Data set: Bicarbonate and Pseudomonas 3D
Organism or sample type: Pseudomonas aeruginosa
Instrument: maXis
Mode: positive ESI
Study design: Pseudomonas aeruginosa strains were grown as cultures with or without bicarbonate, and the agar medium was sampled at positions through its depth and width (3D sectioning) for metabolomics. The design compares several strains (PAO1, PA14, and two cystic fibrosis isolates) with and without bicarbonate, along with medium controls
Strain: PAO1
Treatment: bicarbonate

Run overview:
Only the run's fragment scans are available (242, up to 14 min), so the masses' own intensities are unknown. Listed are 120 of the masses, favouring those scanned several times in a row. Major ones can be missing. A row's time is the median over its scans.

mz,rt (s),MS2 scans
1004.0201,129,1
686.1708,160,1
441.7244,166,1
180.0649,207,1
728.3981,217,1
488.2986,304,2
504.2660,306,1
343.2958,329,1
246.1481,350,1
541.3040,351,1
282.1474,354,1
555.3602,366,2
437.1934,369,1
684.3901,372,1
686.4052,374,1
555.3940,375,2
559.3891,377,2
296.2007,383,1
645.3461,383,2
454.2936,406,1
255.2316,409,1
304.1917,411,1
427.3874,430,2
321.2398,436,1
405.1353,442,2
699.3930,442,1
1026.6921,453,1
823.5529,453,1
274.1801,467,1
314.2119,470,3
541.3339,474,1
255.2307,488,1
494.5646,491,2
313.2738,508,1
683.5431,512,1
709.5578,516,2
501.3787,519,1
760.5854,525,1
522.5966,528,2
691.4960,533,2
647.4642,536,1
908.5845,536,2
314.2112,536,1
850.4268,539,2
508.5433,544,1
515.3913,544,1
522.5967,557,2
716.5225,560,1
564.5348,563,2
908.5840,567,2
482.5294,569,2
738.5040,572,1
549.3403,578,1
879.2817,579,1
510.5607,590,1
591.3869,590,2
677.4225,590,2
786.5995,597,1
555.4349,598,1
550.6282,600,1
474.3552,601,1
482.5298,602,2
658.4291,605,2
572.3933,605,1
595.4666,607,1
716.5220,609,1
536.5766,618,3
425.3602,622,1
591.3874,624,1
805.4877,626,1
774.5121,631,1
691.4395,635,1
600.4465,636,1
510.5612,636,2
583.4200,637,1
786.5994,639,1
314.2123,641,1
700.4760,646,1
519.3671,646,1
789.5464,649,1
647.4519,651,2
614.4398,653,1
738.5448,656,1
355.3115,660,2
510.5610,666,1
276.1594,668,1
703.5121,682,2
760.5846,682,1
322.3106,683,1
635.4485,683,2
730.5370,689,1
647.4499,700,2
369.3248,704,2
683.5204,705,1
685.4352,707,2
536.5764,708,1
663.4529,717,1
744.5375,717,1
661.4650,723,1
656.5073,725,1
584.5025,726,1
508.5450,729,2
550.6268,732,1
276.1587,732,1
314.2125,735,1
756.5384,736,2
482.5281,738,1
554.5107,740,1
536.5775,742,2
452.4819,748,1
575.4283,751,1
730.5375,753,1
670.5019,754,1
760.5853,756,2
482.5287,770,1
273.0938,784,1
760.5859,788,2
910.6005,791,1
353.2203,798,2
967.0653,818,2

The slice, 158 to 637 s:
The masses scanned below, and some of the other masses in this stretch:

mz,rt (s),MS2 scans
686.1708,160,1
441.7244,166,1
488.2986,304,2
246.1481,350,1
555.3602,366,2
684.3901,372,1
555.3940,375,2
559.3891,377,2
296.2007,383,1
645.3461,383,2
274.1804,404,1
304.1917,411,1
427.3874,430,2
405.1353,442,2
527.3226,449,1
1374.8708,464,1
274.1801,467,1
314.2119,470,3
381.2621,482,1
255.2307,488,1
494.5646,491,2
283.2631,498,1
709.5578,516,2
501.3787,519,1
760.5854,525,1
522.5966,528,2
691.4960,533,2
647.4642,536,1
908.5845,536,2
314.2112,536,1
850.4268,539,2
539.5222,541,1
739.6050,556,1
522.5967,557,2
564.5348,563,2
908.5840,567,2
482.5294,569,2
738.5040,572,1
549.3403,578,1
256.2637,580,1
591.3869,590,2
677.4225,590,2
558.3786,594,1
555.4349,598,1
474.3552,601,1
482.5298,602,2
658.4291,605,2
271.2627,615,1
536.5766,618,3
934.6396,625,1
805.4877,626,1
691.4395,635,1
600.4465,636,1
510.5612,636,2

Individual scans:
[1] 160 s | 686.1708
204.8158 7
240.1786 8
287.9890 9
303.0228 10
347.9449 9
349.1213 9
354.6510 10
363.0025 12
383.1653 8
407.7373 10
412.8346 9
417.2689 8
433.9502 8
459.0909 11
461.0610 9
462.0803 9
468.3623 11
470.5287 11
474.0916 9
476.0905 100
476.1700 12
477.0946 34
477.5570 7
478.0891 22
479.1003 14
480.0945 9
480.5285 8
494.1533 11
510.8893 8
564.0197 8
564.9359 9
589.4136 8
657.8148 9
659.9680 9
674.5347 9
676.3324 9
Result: Formula candidates: C32H32NO16+, score 0.20.

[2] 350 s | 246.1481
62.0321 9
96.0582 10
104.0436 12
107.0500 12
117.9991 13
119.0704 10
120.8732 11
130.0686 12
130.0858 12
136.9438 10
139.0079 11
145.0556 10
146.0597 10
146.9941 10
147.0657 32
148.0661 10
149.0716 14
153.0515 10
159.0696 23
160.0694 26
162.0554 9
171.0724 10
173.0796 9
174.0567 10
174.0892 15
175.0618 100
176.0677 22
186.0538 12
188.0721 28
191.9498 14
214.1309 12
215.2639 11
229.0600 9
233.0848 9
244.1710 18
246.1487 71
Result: Ion formula probably C15H20NO2+. Much of the strong signal is not assigned to this ion.

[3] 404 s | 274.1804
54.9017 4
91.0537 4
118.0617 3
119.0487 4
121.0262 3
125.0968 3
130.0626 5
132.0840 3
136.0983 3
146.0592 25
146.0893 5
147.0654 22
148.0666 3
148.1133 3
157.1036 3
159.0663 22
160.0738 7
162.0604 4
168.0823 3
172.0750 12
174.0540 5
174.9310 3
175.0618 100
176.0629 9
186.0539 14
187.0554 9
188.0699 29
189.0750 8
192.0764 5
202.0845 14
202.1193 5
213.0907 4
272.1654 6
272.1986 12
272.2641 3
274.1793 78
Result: C17H24NO2+; most likely C17H23NO2 as [M+H]+. No structure assigned. A better scan would help confirm this.
Structure candidates for C17H23NO2 [M+H]+, most likely first: 1-hydroxy-2-octylquinolin-4-one, CCCCCCCCc1cc(=O)c2ccccc2n1O: 5%; 3-hydroxy-2-octyl-1H-quinolin-4-one, CCCCCCCCc1nc2ccccc2c(O)c1O (in silico): 5%; not listed: 90%
Assigned peaks: 91.0537: C7H7+; 146.0592: C9H8NO+; 172.0750: C11H10NO+; 174.0540: C10H8NO2+; 175.0618: C10H9NO2+•; 188.0699: C11H10NO2+ loss of C6H14; 202.0845: C12H12NO2+ loss of C5H12; 274.1793: precursor

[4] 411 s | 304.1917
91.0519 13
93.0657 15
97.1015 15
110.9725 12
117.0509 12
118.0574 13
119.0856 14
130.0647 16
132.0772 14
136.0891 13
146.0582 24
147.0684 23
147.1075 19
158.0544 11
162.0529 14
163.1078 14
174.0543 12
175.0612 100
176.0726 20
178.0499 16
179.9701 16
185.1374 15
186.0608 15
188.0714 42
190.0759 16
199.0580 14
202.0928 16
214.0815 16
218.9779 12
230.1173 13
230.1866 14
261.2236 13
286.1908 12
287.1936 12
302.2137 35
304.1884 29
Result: Ion formula C18H26NO3+; adduct and structure open. Much of the strong signal is not assigned to this ion.

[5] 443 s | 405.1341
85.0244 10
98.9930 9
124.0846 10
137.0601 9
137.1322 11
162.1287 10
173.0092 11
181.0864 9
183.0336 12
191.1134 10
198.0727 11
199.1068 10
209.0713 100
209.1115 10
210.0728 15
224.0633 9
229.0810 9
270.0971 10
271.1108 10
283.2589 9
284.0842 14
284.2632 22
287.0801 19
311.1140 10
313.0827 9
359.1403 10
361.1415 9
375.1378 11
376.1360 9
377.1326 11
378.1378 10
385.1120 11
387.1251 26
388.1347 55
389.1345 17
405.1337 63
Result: Precursor loses H2O to 387.1251. Small ions: 162.1287 C11H16N+, 137.1322 C10H17+.

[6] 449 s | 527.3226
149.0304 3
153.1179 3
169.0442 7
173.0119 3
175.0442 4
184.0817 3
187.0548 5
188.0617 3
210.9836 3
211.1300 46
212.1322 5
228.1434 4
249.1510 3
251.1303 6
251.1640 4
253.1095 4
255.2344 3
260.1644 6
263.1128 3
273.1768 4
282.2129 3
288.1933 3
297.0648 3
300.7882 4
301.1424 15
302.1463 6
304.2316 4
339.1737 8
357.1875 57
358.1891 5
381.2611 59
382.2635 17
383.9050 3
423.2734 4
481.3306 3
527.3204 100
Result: [M+Na]+ of C26H48O9; probably Rha-C10-C10, CCCCCCCC(CC(=O)O)OC(=O)CC(CCCCCCC)OC1OC(C)C(O)C(O)C1O or a near isomer. A better scan would help confirm this.
Structure candidates for C26H48O9 [M+Na]+, most likely first: Rha-C10-C10, CCCCCCCC(CC(=O)O)OC(=O)CC(CCCCCCC)OC1OC(C)C(O)C(O)C1O: 39%; not listed: 61%
Assigned peaks: 211.1300: C10H20NaO3+; 251.1640: C15H23O3+; 263.1128: C11H19O7+; 381.2611: C20H38NaO5+; 527.3204: precursor

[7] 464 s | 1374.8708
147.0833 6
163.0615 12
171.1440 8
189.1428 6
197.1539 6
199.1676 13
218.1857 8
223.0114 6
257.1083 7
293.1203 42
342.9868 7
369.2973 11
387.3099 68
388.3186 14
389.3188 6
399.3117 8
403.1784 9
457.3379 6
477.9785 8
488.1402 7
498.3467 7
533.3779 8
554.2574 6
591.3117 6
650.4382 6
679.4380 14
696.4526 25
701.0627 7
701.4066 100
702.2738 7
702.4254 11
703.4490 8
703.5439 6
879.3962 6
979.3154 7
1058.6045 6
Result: Ion formula probably C68H128NO26+. Another ion of the same compound would help confirm this.
Assigned peaks: 163.0615: C9H9NO2+•; 197.1539: C12H21O2+; 199.1676: C12H23O2+; 369.2973: C22H41O4+; 387.3099: C22H43O5+; 388.3186: C25H42NO2+; 389.3188: C29H41+; 399.3117: C23H43O5+; 403.1784: C15H31O12+; 879.3962: C33H67O26+; 1058.6045: C50H92NO22+

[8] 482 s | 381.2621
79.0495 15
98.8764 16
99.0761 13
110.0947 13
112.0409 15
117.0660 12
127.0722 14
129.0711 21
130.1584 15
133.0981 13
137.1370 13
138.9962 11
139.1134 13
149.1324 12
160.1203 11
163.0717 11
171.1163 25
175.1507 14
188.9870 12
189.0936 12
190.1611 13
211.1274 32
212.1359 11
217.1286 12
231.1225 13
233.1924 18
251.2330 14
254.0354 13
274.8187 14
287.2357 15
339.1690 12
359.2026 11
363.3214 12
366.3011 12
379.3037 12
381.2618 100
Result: Ion formula probably C20H38NaO5+. Another ion of the same compound would help confirm this. Much of the strong signal is not assigned to this ion.

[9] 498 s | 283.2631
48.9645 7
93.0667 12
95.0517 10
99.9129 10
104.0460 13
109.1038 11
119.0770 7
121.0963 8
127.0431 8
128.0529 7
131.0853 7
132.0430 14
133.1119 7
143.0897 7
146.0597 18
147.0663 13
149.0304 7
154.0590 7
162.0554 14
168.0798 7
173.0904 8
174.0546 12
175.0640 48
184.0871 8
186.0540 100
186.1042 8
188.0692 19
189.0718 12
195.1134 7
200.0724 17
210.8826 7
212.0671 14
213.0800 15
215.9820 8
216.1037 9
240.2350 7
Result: Ion formula probably C18H35O2+. Much of the strong signal is not assigned to this ion.

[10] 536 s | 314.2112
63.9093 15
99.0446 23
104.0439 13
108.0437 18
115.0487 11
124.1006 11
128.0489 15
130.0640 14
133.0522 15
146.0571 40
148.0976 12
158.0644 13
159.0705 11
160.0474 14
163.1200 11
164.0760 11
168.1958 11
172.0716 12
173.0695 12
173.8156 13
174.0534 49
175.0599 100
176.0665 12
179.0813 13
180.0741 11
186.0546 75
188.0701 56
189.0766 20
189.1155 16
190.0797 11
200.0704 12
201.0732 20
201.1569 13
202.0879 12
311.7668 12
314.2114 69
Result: C20H28NO2+; most likely C20H27NO2 as [M+H]+. No structure assigned. Much of the strong signal is not assigned to this ion.

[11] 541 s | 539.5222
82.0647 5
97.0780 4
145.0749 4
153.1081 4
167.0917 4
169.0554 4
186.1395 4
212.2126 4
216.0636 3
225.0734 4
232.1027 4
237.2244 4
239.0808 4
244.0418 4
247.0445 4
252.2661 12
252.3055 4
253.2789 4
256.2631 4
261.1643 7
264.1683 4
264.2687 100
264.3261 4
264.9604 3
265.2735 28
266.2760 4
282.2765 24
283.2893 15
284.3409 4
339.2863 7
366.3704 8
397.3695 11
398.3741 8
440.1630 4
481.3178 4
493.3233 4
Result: Tentatively the lipid Cer 34:1;O2 (C34H67NO3, [M+H]+). The selected precursor is its M+1 isotope peak.

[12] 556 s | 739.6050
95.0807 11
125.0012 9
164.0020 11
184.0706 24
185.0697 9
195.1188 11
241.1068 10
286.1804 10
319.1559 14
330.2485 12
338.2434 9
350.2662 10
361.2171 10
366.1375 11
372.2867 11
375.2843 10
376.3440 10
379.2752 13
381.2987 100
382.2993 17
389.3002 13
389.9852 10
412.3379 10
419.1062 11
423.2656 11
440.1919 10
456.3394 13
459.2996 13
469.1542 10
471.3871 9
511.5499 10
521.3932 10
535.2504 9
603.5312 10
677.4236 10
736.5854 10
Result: Ion formula C42H84NaO8+; adduct and structure open. A better scan would help confirm this.
Assigned peaks: 241.1068: C12H17O5+

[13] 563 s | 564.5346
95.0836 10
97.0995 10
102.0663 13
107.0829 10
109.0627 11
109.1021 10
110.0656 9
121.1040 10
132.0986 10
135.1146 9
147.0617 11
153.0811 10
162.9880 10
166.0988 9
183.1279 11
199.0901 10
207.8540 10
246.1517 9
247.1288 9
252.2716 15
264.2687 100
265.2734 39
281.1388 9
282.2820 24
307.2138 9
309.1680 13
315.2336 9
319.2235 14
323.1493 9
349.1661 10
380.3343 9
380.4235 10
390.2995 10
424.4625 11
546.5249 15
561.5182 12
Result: C36H70NO3+; most likely C36H69NO3 as [M+H]+. No structure assigned. Much of the strong signal is not assigned to this ion.

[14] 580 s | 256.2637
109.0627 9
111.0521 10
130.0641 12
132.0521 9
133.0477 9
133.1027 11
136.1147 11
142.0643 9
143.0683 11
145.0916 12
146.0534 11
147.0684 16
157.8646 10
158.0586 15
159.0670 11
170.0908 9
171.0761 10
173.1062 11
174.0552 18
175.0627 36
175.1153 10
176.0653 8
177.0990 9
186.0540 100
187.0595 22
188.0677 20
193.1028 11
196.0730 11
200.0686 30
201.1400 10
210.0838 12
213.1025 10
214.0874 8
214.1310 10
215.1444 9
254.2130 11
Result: Ion formula probably C16H34NO+. This spectrum alone may not be enough to confirm it. Much of the strong signal is not assigned to this ion.

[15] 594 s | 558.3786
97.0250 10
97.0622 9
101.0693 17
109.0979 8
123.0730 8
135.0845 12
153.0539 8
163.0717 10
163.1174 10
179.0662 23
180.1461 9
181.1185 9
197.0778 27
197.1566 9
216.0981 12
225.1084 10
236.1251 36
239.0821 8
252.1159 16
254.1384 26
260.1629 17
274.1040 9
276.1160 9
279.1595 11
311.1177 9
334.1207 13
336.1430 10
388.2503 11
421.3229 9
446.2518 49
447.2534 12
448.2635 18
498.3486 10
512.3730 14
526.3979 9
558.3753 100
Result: Precursor loses CH2O2 to 512.3730.

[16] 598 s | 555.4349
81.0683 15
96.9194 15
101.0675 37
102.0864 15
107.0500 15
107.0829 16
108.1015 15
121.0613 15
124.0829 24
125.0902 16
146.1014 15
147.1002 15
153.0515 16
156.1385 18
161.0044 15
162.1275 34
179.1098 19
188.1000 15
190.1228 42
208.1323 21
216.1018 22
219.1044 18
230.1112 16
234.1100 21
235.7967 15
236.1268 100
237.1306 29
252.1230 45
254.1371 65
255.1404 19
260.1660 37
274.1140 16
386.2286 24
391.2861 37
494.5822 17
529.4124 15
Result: Small ions: 162.1275 C11H16N+, 107.0500 C7H7O+.

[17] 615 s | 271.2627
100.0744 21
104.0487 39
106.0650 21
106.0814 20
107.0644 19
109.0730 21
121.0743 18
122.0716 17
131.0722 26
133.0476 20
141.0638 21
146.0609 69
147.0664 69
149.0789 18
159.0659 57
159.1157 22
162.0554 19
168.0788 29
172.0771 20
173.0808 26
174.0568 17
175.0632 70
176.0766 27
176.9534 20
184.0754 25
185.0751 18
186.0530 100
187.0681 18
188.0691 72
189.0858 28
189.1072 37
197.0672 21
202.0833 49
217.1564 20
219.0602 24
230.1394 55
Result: Ion formula probably C17H35O2+. Much of the strong signal is not assigned to this ion.

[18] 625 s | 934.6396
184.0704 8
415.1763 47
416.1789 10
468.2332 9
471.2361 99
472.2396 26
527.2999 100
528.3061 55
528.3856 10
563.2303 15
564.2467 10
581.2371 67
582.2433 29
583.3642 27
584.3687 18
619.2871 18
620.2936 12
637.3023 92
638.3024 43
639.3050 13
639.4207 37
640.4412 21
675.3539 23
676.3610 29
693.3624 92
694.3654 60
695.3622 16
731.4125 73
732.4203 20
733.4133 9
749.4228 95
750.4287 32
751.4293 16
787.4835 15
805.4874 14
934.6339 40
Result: Ion formula probably C56H88NO10+.
Assigned peaks: 415.1763: C23H27O7+; 468.2332: C34H30NO+; 471.2361: C27H35O7+; 527.2999: C31H43O7+; 581.2371: C32H37O10+; 583.3642: C35H51O7+; 620.2936: C36H44O9+•; 637.3023: C36H45O10+; 639.4207: C39H59O7+; 640.4412: C35H62NO9+; 676.3610: C40H52O9+•; 693.3624: C40H53O10+; 694.3654: C40H54O10+•; 695.3622: C39H53NO10+•; 732.4203: C44H60O9+•; 749.4228: C44H61O10+; 805.4874: C48H69O10+; 934.6339: precursor

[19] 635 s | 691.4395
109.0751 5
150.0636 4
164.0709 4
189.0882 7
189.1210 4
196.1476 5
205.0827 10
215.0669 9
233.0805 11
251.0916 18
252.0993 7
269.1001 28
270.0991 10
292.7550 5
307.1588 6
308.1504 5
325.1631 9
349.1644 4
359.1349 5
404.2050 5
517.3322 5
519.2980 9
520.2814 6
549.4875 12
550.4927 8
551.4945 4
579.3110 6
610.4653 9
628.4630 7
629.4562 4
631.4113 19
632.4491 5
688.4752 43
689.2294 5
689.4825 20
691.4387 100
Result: Ion formula probably C37H64NaO10+. A better scan would help confirm this.

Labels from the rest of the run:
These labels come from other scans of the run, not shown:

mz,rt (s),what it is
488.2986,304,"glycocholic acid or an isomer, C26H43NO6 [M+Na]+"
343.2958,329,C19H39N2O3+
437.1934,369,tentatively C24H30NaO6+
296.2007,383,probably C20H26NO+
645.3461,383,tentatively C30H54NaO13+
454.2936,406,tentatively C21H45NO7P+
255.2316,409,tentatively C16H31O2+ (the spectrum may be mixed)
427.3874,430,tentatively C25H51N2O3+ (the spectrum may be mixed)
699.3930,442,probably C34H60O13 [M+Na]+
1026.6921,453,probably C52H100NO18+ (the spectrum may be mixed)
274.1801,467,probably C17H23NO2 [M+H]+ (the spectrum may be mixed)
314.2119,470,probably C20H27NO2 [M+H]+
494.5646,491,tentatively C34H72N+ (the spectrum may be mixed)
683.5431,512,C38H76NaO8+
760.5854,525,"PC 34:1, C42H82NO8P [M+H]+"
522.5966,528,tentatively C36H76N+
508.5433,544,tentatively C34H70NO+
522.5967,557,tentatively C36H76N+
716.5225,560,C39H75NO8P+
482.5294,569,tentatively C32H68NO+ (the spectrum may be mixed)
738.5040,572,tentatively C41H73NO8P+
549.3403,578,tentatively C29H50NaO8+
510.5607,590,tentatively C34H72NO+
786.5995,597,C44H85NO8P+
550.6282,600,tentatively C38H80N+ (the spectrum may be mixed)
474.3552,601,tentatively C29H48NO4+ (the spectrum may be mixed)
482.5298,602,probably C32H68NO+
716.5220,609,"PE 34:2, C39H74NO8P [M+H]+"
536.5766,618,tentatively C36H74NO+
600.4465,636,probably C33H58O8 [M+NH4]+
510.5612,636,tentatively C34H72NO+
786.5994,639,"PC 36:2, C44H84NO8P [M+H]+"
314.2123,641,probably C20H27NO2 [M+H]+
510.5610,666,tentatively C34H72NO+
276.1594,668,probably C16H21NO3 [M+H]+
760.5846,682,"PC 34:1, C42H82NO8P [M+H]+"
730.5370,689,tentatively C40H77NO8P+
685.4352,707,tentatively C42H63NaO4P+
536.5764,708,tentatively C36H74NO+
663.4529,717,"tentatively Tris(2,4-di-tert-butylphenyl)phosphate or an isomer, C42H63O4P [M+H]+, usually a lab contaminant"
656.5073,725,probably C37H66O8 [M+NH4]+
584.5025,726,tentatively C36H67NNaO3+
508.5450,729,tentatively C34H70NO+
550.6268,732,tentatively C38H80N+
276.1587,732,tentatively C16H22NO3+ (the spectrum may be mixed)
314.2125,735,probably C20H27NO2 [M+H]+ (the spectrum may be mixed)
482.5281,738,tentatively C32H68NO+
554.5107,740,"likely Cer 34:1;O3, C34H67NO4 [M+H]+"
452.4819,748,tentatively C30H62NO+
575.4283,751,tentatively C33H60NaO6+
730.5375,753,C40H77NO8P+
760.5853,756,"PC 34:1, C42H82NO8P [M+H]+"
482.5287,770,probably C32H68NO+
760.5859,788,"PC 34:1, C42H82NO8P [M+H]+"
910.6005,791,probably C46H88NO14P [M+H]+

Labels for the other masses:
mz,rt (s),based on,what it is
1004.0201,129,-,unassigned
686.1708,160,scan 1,unassigned
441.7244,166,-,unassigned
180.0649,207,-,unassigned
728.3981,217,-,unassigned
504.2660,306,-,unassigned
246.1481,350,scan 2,tentatively C15H20NO2+ (the spectrum may be mixed)
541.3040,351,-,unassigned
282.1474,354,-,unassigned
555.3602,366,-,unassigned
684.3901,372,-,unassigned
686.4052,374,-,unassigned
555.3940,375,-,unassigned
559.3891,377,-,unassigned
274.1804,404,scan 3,probably C17H23NO2 [M+H]+
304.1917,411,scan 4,probably C18H26NO3+ (the spectrum may be mixed)
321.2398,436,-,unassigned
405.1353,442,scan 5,unassigned
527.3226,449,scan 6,"likely Rha-C10-C10 or an isomer, C26H48O9 [M+Na]+"
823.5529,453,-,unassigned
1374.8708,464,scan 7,tentatively C68H128NO26+
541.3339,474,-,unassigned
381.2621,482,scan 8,tentatively C20H38NaO5+ (the spectrum may be mixed)
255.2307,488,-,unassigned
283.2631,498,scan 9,tentatively C18H35O2+ (the spectrum may be mixed)
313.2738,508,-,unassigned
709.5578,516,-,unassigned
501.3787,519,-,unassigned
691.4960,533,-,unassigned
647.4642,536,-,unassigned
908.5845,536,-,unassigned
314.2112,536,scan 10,probably C20H27NO2 [M+H]+ (the spectrum may be mixed)
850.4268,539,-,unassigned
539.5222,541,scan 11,perhaps an isotope peak of C34H68NO3+
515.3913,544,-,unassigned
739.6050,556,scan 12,probably C42H84NaO8+
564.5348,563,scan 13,probably C36H69NO3 [M+H]+ (the spectrum may be mixed)
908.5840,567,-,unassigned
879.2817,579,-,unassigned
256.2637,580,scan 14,tentatively C16H34NO+ (the spectrum may be mixed)
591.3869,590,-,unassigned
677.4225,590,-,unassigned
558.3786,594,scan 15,unassigned
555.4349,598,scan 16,unassigned
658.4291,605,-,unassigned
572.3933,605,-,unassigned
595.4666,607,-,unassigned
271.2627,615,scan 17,tentatively C17H35O2+ (the spectrum may be mixed)
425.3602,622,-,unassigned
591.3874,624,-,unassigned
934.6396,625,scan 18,tentatively C56H88NO10+
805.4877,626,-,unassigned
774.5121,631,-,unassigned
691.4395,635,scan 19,tentatively C37H64NaO10+
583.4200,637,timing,probably [M+H]+ of the molecule that gives 600.4465 (C33H58O8)
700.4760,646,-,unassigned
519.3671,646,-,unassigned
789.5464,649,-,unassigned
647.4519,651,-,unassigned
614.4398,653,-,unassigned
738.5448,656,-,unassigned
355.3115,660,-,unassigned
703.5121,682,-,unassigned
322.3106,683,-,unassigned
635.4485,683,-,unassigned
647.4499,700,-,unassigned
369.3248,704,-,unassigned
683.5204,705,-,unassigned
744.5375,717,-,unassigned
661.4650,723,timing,probably [M+Na]+ of the molecule that gives 656.5073 (C37H66O8)
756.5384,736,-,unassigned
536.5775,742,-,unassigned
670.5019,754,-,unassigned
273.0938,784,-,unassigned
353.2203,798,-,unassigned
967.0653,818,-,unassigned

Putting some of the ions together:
- At 636 s, 2 masses probably come from one molecule, C33H58O8: 600.4465 [M+NH4]+ and 583.4200 [M+H]+.
- At 725 s, 2 masses probably come from one molecule, C37H66O8: 656.5073 [M+NH4]+ and 661.4650 [M+Na]+.